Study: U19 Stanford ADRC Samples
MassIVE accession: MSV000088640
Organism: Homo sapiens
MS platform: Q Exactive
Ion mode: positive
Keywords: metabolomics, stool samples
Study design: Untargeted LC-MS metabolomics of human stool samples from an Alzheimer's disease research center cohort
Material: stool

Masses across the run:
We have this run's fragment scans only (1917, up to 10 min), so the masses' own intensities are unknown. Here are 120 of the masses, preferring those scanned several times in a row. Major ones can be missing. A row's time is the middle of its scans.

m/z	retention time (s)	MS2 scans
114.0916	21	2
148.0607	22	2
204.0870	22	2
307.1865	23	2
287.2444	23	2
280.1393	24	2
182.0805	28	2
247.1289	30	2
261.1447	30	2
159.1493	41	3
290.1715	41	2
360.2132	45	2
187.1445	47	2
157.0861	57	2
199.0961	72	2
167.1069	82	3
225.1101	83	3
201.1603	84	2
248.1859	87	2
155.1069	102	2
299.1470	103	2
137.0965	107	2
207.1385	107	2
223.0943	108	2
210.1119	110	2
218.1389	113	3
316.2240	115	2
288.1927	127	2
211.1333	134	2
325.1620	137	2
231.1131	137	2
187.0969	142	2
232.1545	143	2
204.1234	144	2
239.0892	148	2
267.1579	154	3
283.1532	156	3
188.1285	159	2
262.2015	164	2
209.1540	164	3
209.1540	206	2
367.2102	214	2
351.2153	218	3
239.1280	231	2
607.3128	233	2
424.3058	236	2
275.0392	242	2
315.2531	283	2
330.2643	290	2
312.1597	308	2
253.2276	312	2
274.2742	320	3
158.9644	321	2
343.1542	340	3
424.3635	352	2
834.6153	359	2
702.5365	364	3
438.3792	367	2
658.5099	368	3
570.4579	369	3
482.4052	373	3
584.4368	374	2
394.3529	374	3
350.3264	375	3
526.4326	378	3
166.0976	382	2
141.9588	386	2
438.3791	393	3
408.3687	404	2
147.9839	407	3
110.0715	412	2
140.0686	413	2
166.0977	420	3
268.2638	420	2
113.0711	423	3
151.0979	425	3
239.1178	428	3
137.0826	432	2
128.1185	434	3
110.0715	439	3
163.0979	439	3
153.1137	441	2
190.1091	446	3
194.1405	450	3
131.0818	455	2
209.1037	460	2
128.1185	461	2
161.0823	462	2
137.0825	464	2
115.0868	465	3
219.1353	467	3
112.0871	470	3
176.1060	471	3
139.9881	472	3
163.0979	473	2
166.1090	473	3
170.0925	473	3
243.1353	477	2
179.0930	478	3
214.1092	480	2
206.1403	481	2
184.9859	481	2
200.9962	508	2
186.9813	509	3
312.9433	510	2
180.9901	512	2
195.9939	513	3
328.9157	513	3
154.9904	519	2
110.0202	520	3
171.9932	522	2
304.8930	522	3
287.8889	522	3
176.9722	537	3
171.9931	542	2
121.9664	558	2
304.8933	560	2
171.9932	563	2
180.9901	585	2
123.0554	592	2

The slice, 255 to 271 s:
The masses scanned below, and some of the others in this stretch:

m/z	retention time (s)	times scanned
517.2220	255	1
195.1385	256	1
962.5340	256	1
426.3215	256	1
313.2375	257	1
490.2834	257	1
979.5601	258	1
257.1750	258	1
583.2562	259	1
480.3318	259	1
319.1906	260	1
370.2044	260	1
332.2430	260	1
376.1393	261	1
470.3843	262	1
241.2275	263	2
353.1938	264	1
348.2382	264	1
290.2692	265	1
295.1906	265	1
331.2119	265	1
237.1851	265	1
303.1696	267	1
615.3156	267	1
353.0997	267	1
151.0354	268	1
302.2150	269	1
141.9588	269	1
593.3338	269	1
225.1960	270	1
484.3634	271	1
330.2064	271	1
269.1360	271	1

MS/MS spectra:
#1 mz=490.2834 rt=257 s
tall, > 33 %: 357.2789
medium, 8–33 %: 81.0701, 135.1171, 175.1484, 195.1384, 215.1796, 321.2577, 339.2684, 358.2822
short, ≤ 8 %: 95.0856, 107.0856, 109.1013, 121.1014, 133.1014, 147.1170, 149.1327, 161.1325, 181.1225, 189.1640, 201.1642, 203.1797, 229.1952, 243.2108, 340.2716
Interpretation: Ion formula C24H44NO7S+; adduct and structure open.

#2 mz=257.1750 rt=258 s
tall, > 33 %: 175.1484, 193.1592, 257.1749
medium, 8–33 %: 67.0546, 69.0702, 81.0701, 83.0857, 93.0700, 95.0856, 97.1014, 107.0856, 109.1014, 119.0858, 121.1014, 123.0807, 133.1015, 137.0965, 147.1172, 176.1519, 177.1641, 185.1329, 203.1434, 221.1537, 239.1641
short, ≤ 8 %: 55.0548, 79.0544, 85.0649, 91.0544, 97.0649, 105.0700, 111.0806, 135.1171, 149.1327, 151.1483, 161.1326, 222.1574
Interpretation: A weak lead: FA 14:2;O2, C14H24O4, [M+H]+. (p = 0.65).
Annotated peaks: 257.1749 C14H25O4+ precursor; 239.1641 C14H23O3+ (H2O lost); 221.1537 C14H21O2+ (2 H2O lost); 203.1434 C14H19O+ (3 H2O lost); 193.1592 C13H21O+ (CH2O2 + H2O lost); 185.1329 C14H17+; 177.1641 C13H21+ (CH4O4 lost); 175.1484 C13H19+; 161.1326 C12H17+; 151.1483 C11H19+ (C3H6O4 lost); 149.1327 C11H17+ (C3H8O4 lost); 147.1172 C11H15+; 137.0965 C9H13O+ (C5H12O3 lost); 135.1171 C10H15+ (C4H10O4 lost); 133.1015 C10H13+; 123.0807 C8H11O+ (C6H14O3 lost); 121.1014 C9H13+ (C5H12O4 lost); 119.0858 C9H11+; 111.0806 C7H11O+ (C7H14O3 lost); 109.1014 C8H13+ (C6H12O4 lost); 107.0856 C8H11+ (C6H14O4 lost); 105.0700 C8H9+; 97.1014 C7H13+ (C7H12O4 lost); 97.0649 C6H9O+ (C8H16O3 lost); 95.0856 C7H11+ (C7H14O4 lost); 93.0700 C7H9+ (C7H16O4 lost); 91.0544 C7H7+; 85.0649 C5H9O+ (C9H16O3 lost); 83.0857 C6H11+ (C8H14O4 lost); 81.0701 C6H9+ (C8H16O4 lost); 79.0544 C6H7+ (C8H18O4 lost); 69.0702 C5H9+ (C9H16O4 lost); 67.0546 C5H7+ (C9H18O4 lost); 55.0548 C4H7+

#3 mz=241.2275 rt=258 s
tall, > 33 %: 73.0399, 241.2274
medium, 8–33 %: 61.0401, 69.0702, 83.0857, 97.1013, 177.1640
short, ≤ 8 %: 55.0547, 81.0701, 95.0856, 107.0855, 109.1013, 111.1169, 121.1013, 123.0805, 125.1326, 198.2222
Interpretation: Ion C14H29N2O+, likely [M+H]+ of C14H28N2O; structure open. (p = 0.86).
Annotated peaks: 241.2274 C14H29N2O+ precursor; 198.2222 C13H28N+ (HNCO lost); 177.1640 C13H21+; 125.1326 C9H17+ (C5H12N2O lost); 123.0805 C8H11O+; 121.1013 C9H13+; 111.1169 C8H15+ (C6H14N2O lost); 109.1013 C8H13+ (C6H16N2O lost); 107.0855 C8H11+; 97.1013 C7H13+ (C7H16N2O lost); 95.0856 C7H11+ (C7H18N2O lost); 83.0857 C6H11+ (C8H18N2O lost); 81.0701 C6H9+ (C8H20N2O lost); 73.0399 C2H5N2O+ (C12H24 lost); 69.0702 C5H9+ (C9H20N2O lost); 55.0547 C4H7+ (C10H22N2O lost)
Chance of each structure for C14H28N2O [M+H]+: 4-undecylimidazolidin-2-one, CCCCCCCCCCCC1CNC(=O)N1 0.08; 5,5-dipentyl-1,3-diazinan-2-one, CCCCCC1(CCCCC)CNC(=O)NC1 0.07; 4,5,6-tri(propan-2-yl)-1,3-diazepan-2-one, CC(C)C1CNC(=O)NC(C(C)C)C1C(C)C 0.04; CCCCCC1(CCCCC)CCNC(=O)N1 (in silico) 0.03; not listed 0.78

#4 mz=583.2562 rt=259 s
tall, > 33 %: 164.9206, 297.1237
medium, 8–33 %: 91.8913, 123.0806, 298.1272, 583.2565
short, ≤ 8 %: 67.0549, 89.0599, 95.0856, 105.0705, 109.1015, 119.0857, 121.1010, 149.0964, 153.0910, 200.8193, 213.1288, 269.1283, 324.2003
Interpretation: Ion formula probably C33H35N4O6+.

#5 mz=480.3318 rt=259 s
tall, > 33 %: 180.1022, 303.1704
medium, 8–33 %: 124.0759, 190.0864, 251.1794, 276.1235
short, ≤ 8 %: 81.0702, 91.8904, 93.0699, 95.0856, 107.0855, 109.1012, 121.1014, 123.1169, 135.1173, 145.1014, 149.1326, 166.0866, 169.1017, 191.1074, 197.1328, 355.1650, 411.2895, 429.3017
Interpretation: By mass alone: 145.1014 C11H13+, 124.0759 C7H10NO+, 95.0856 C7H11+, 81.0702 C6H9+. Formula: undetermined. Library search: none.

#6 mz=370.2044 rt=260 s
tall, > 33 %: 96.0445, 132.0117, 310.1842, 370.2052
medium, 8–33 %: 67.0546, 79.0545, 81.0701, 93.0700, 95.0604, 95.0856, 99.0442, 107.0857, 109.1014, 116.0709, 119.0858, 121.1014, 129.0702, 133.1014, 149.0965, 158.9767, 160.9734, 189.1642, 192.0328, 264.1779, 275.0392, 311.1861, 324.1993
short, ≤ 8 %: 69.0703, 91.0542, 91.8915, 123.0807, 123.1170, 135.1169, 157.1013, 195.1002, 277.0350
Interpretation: Ion C19H32NO4S+, likely [M+H]+ of C19H31NO4S; structure open. A better scan would help confirm this. (p = 0.83).
Annotated peaks: 370.2052 C19H32NO4S+ precursor; 324.1993 C18H30NO2S+ (CH2O2 lost); 310.1842 C17H28NO2S+ (C2H4O2 lost); 264.1779 C16H26NS+ (C3H6O4 lost); 192.0328 C6H10NO4S+ (C13H22 lost); 189.1642 C14H21+ (C5H11NO4S lost); 157.1013 C12H13+; 149.0965 C10H13O+; 135.1169 C10H15+; 133.1014 C10H13+; 132.0117 C4H6NO2S+; 129.0702 C10H9+; 123.1170 C9H15+; 123.0807 C8H11O+; 121.1014 C9H13+; 119.0858 C9H11+; 116.0709 C5H10NO2+; 109.1014 C8H13+; 107.0857 C8H11+; 99.0442 C5H7O2+; 96.0445 C5H6NO+; 95.0856 C7H11+; 93.0700 C7H9+; 91.0542 C7H7+; 81.0701 C6H9+; 79.0545 C6H7+; 69.0703 C5H9+; 67.0546 C5H7+

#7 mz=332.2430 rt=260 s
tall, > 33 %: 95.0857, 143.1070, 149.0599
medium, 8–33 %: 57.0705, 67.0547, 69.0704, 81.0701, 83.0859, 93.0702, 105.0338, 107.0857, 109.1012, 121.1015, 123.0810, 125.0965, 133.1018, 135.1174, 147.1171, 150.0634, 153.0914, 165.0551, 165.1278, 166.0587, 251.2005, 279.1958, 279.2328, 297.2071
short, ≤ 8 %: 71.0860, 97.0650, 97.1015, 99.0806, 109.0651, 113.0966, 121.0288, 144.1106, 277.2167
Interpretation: Tentatively 5-oxoheptadecanedioic acid, O=C(O)CCCCCCCCCCCC(=O)CCCC(=O)O or a related isomer (C17H30O5, [M+NH4]+). (p = 0.51). Likely class: Fatty Acyls.
Annotated peaks: 297.2071 C17H29O4+ (H2O + NH3 lost); 279.1958 C17H27O3+ (2 H2O + NH3 lost); 251.2005 C16H27O2+; 165.1278 C11H17O+; 165.0551 C9H9O3+; 153.0914 C9H13O2+; 149.0599 C9H9O2+; 147.1171 C11H15+; 143.1070 C8H15O2+ (C9H19NO3 lost); 135.1174 C10H15+; 133.1018 C10H13+; 125.0965 C8H13O+; 123.0810 C8H11O+; 121.1015 C9H13+; 121.0288 C7H5O2+; 113.0966 C7H13O+; 109.1012 C8H13+; 109.0651 C7H9O+; 107.0857 C8H11+; 105.0338 C7H5O+; 99.0806 C6H11O+; 97.1015 C7H13+; 97.0650 C6H9O+; 95.0857 C7H11+; 93.0702 C7H9+; 83.0859 C6H11+; 81.0701 C6H9+; 71.0860 C5H11+; 69.0704 C5H9+; 67.0547 C5H7+; 57.0705 C4H9+

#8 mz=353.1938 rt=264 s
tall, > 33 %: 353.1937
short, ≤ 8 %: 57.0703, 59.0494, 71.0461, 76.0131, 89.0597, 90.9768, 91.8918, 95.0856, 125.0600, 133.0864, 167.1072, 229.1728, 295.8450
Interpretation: Ion C17H30NaO6+, likely [M+Na]+ of C17H30O6; structure open. (p = 0.90). Likely class: Fatty Acyls. This ion alone may not settle the call.
Annotated peaks: 353.1937 C17H30NaO6+ precursor; 167.1072 C10H15O2+ (C7H15NaO4 lost); 133.0864 C6H13O3+; 125.0600 C7H9O2+; 95.0856 C7H11+; 89.0597 C4H9O2+; 59.0494 C3H7O+; 57.0703 C4H9+

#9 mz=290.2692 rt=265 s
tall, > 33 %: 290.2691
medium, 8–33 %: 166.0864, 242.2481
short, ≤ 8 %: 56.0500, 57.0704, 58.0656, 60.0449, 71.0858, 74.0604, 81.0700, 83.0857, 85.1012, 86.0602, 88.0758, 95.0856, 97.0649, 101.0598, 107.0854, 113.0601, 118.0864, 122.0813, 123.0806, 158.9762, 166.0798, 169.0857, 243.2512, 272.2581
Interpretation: Ion C16H36NO3+, likely [M+H]+ of C16H35NO3; structure open. (p = 0.86). Likely class: Organonitrogen compounds.
Annotated peaks: 290.2691 C16H36NO3+ precursor; 272.2581 C16H34NO2+ (H2O lost); 242.2481 C15H32NO+ (CH4O2 lost); 123.0806 C8H11O+; 122.0813 C4H12NO3+ (C12H24 lost); 118.0864 C5H12NO2+ (C11H24O lost); 113.0601 C6H9O2+; 107.0854 C8H11+; 101.0598 C5H9O2+; 97.0649 C6H9O+; 95.0856 C7H11+; 88.0758 C4H10NO+; 86.0602 C4H8NO+; 85.1012 C6H13+; 83.0857 C6H11+; 81.0700 C6H9+; 74.0604 C3H8NO+; 71.0858 C5H11+; 60.0449 C2H6NO+; 58.0656 C3H8N+; 57.0704 C4H9+; 56.0500 C3H6N+
Chance of each structure for C16H35NO3 [M+H]+: N,N-bis(2-hydroxyethyl)dodecan-1-amine oxide, CCCCCCCCCCCC[N+]([O-])(CCO)CCO 0.49; not listed 0.51

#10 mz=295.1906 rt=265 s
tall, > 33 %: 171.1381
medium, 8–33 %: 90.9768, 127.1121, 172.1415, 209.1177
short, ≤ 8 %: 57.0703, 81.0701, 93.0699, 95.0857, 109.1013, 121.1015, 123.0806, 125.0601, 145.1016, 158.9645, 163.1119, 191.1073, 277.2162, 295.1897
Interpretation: Ion C17H27O4+, likely [M+H]+ of C17H26O4; structure open. (p = 0.79).
Annotated peaks: 295.1897 C17H27O4+ precursor; 209.1177 C12H17O3+ (C5H10O lost); 191.1073 C12H15O2+ (C5H12O2 lost); 171.1381 C10H19O2+ (C7H8O2 lost); 163.1119 C11H15O+ (C6H12O3 lost); 145.1016 C11H13+ (C6H14O4 lost); 127.1121 C8H15O+ (C9H12O3 lost); 125.0601 C7H9O2+ (C10H18O2 lost); 123.0806 C8H11O+ (C9H16O3 lost); 121.1015 C9H13+ (C8H14O4 lost); 109.1013 C8H13+ (C9H14O4 lost); 95.0857 C7H11+; 93.0699 C7H9+; 81.0701 C6H9+; 57.0703 C4H9+

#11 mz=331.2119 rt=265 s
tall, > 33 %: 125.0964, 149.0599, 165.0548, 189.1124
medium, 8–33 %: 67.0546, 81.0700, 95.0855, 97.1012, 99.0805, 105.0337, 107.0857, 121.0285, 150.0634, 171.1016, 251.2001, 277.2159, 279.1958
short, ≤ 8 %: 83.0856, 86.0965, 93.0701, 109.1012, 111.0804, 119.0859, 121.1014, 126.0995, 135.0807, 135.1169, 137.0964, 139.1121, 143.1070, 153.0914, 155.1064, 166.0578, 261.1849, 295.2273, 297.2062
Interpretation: Appears at about the same time as scan 8, and the two masses fit one molecule, C17H30O6, as [M+Na]+ there and [M+H]+ here. That would make the ion C17H31O6+.
Annotated peaks: 251.2001 C16H27O2+ (CH4O4 lost); 189.1124 C9H17O4+ (C8H14O2 lost); 171.1016 C9H15O3+ (C8H16O3 lost); 165.0548 C9H9O3+; 155.1064 C9H15O2+ (C8H16O4 lost); 153.0914 C9H13O2+ (C8H18O4 lost); 149.0599 C9H9O2+; 143.1070 C8H15O2+ (C9H16O4 lost); 139.1121 C9H15O+ (C8H16O5 lost); 137.0964 C9H13O+ (C8H18O5 lost); 135.1169 C10H15+ (C7H16O6 lost); 135.0807 C9H11O+; 125.0964 C8H13O+; 121.1014 C9H13+; 121.0285 C7H5O2+; 119.0859 C9H11+; 111.0804 C7H11O+; 109.1012 C8H13+; 107.0857 C8H11+; 105.0337 C7H5O+; 99.0805 C6H11O+; 97.1012 C7H13+; 95.0855 C7H11+; 93.0701 C7H9+; 83.0856 C6H11+; 81.0700 C6H9+; 67.0546 C5H7+

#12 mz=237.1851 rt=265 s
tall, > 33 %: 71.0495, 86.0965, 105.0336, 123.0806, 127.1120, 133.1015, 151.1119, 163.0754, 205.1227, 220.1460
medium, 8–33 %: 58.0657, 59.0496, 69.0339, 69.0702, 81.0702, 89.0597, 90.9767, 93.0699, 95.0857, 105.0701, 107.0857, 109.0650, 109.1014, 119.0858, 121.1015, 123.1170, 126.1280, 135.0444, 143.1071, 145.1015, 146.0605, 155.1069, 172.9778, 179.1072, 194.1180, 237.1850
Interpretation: By mass alone: 155.1069 C9H15O2+, 151.1119 C10H15O+, 143.1071 C8H15O2+, 133.1015 C10H13+, 127.1120 C8H15O+, 123.1170 C9H15+, 123.0806 C8H11O+, 121.1015 C9H13+, 119.0858 C9H11+, 109.1014 C8H13+, 109.0650 C7H9O+, 107.0857 C8H11+, 105.0701 C8H9+, 95.0857 C7H11+, 93.0699 C7H9+, 89.0597 C4H9O2+, 86.0965 C5H12N+, 81.0702 C6H9+, 71.0495 C4H7O+, 69.0702 C5H9+, 69.0339 C4H5O+, 59.0496 C3H7O+, 58.0657 C3H8N+. Formula: undetermined. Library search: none.

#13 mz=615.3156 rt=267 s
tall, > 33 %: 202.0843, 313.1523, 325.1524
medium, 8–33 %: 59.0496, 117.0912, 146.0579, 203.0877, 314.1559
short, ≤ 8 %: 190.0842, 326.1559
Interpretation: Tentatively Urobilinogen, CCC1=C(C)C(Cc2[nH]c(Cc3[nH]c(CC4NC(=O)C(C)=C4CC)c(C)c3CCC(=O)O)c(CCC(=O)O)c2C)NC1=O (C33H44N4O6, [M+Na]+). (p = 0.54). Likely class: Tetrapyrroles and derivatives.
Annotated peaks: 202.0843 C10H13NNaO2+; 190.0842 C9H13NNaO2+; 146.0579 C7H9NNaO+; 117.0912 C6H13O2+; 59.0496 C3H7O+
Chance of each structure for C33H44N4O6 [M+Na]+: Urobilinogen, CCC1=C(C)C(Cc2[nH]c(Cc3[nH]c(CC4NC(=O)C(C)=C4CC)c(C)c3CCC(=O)O)c(CCC(=O)O)c2C)NC1=O 0.54; CCC1=C(C)C(Cc2[nH]c(Cc3[nH]c(CC4NC(=O)C(CC)=C4C)c(C)c3CCC(=O)O)c(CCC(=O)O)c2C)NC1=O 0.16; not listed 0.30

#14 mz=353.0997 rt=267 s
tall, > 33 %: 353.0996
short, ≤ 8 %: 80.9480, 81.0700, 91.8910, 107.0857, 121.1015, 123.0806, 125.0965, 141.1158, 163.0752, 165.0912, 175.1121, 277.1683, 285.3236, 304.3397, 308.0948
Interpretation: Ion formula probably C18H18NaO6+. (p = 0.70).
Annotated peaks: 353.0996 C18H18NaO6+ precursor; 175.1121 C12H15O+ (C6H3NaO5 lost); 165.0912 C10H13O2+ (C8H5NaO4 lost); 163.0752 C10H11O2+ (C8H7NaO4 lost); 125.0965 C8H13O+; 123.0806 C8H11O+; 121.1015 C9H13+; 107.0857 C8H11+; 81.0700 C6H9+
Chance of each structure for C18H18O6 [M+Na]+: Veratril, COc1ccc(C(=O)C(=O)c2ccc(OC)c(OC)c2)cc1OC 0.11; COc1cc(O)c2c(c1)OC(c1ccc(OC)c(OC)c1)CC2=O 0.03; 1,2-bis(2,5-dimethoxyphenyl)ethane-1,2-dione, COc1ccc(OC)c(C(=O)C(=O)c2cc(OC)ccc2OC)c1 0.03; not listed 0.83

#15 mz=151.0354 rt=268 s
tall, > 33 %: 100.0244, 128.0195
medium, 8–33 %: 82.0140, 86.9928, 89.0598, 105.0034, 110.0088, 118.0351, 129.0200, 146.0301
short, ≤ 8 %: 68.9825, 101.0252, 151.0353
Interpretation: Likely magnesium adduct ion: MgC5H7N2O2+. (p = 0.79)

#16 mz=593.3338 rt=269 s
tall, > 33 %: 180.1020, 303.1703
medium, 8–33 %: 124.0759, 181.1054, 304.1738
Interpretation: Comes out with scan 13, and the two masses fit one molecule, C33H44N4O6, as [M+Na]+ there and [M+H]+ here. Tentatively Urobilinogen, CCC1=C(C)C(Cc2[nH]c(Cc3[nH]c(CC4NC(=O)C(C)=C4CC)c(C)c3CCC(=O)O)c(CCC(=O)O)c2C)NC1=O (C33H44N4O6, [M+H]+). (p = 0.65). Likely class: Tetrapyrroles and derivatives.
Annotated peaks: 303.1703 C17H23N2O3+; 180.1020 C10H14NO2+; 124.0759 C7H10NO+
Chance of each structure for C33H44N4O6 [M+H]+: Urobilinogen, CCC1=C(C)C(Cc2[nH]c(Cc3[nH]c(CC4NC(=O)C(C)=C4CC)c(C)c3CCC(=O)O)c(CCC(=O)O)c2C)NC1=O 0.65; CCC1=C(C)C(Cc2[nH]c(Cc3[nH]c(CC4NC(=O)C(CC)=C4C)c(C)c3CCC(=O)O)c(CCC(=O)O)c2C)NC1=O 0.06; not listed 0.29

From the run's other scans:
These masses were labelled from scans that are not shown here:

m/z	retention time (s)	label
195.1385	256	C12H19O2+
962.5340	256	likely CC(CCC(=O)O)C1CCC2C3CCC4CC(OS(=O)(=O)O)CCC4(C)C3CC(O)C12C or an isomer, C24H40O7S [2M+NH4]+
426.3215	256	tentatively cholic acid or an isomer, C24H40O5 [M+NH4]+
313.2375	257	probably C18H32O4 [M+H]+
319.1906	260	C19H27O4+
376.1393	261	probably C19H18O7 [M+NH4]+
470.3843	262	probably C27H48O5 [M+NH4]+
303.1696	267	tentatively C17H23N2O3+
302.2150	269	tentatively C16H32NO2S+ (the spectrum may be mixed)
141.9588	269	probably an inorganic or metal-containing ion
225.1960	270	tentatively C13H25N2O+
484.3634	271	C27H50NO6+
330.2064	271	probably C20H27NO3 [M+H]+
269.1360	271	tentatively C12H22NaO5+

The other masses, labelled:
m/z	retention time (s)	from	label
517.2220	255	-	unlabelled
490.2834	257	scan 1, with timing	probably [M+NH4]+ of the molecule that gives 962.5340 (C24H40O7S)
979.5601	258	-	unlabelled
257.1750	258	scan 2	tentatively FA 14:2;O2, C14H24O4 [M+H]+
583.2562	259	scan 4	tentatively C33H35N4O6+
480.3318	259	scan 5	unlabelled
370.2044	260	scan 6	probably C19H31NO4S [M+H]+
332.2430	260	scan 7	tentatively 5-oxoheptadecanedioic acid or an isomer, C17H30O5 [M+NH4]+
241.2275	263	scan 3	probably C14H28N2O [M+H]+
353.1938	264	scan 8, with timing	probably [M+Na]+ of the molecule that gives 331.2119 (C17H30O6)
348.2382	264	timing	probably [M+NH4]+ of the molecule that gives 331.2119 (C17H30O6)
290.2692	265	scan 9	probably C16H35NO3 [M+H]+
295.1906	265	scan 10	probably C17H26O4 [M+H]+
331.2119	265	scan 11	probably C17H30O6 [M+H]+
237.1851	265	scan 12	unlabelled
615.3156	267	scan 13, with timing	probably [M+Na]+ of the molecule that gives 593.3338 (tentatively Urobilinogen)
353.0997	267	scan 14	tentatively C18H18NaO6+
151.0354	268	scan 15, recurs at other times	probably a magnesium adduct ion (perhaps background, or a peak's tail)
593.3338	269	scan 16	tentatively Urobilinogen, C33H44N4O6 [M+H]+

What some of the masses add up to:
- At 256 s, 2 masses probably come from one molecule, likely CC(CCC(=O)O)C1CCC2C3CCC4CC(OS(=O)(=O)O)CCC4(C)C3CC(O)C12C or an isomer (C24H40O7S): 962.5340 [2M+NH4]+ and 490.2834 [M+NH4]+.
- At 265 s, 3 masses probably come from one molecule, C17H30O6: 331.2119 [M+H]+, 353.1938 [M+Na]+ and 348.2382 [M+NH4]+.
- At 269 s, 2 masses probably come from one molecule, tentatively Urobilinogen (C33H44N4O6): 593.3338 [M+H]+ and 615.3156 [M+Na]+.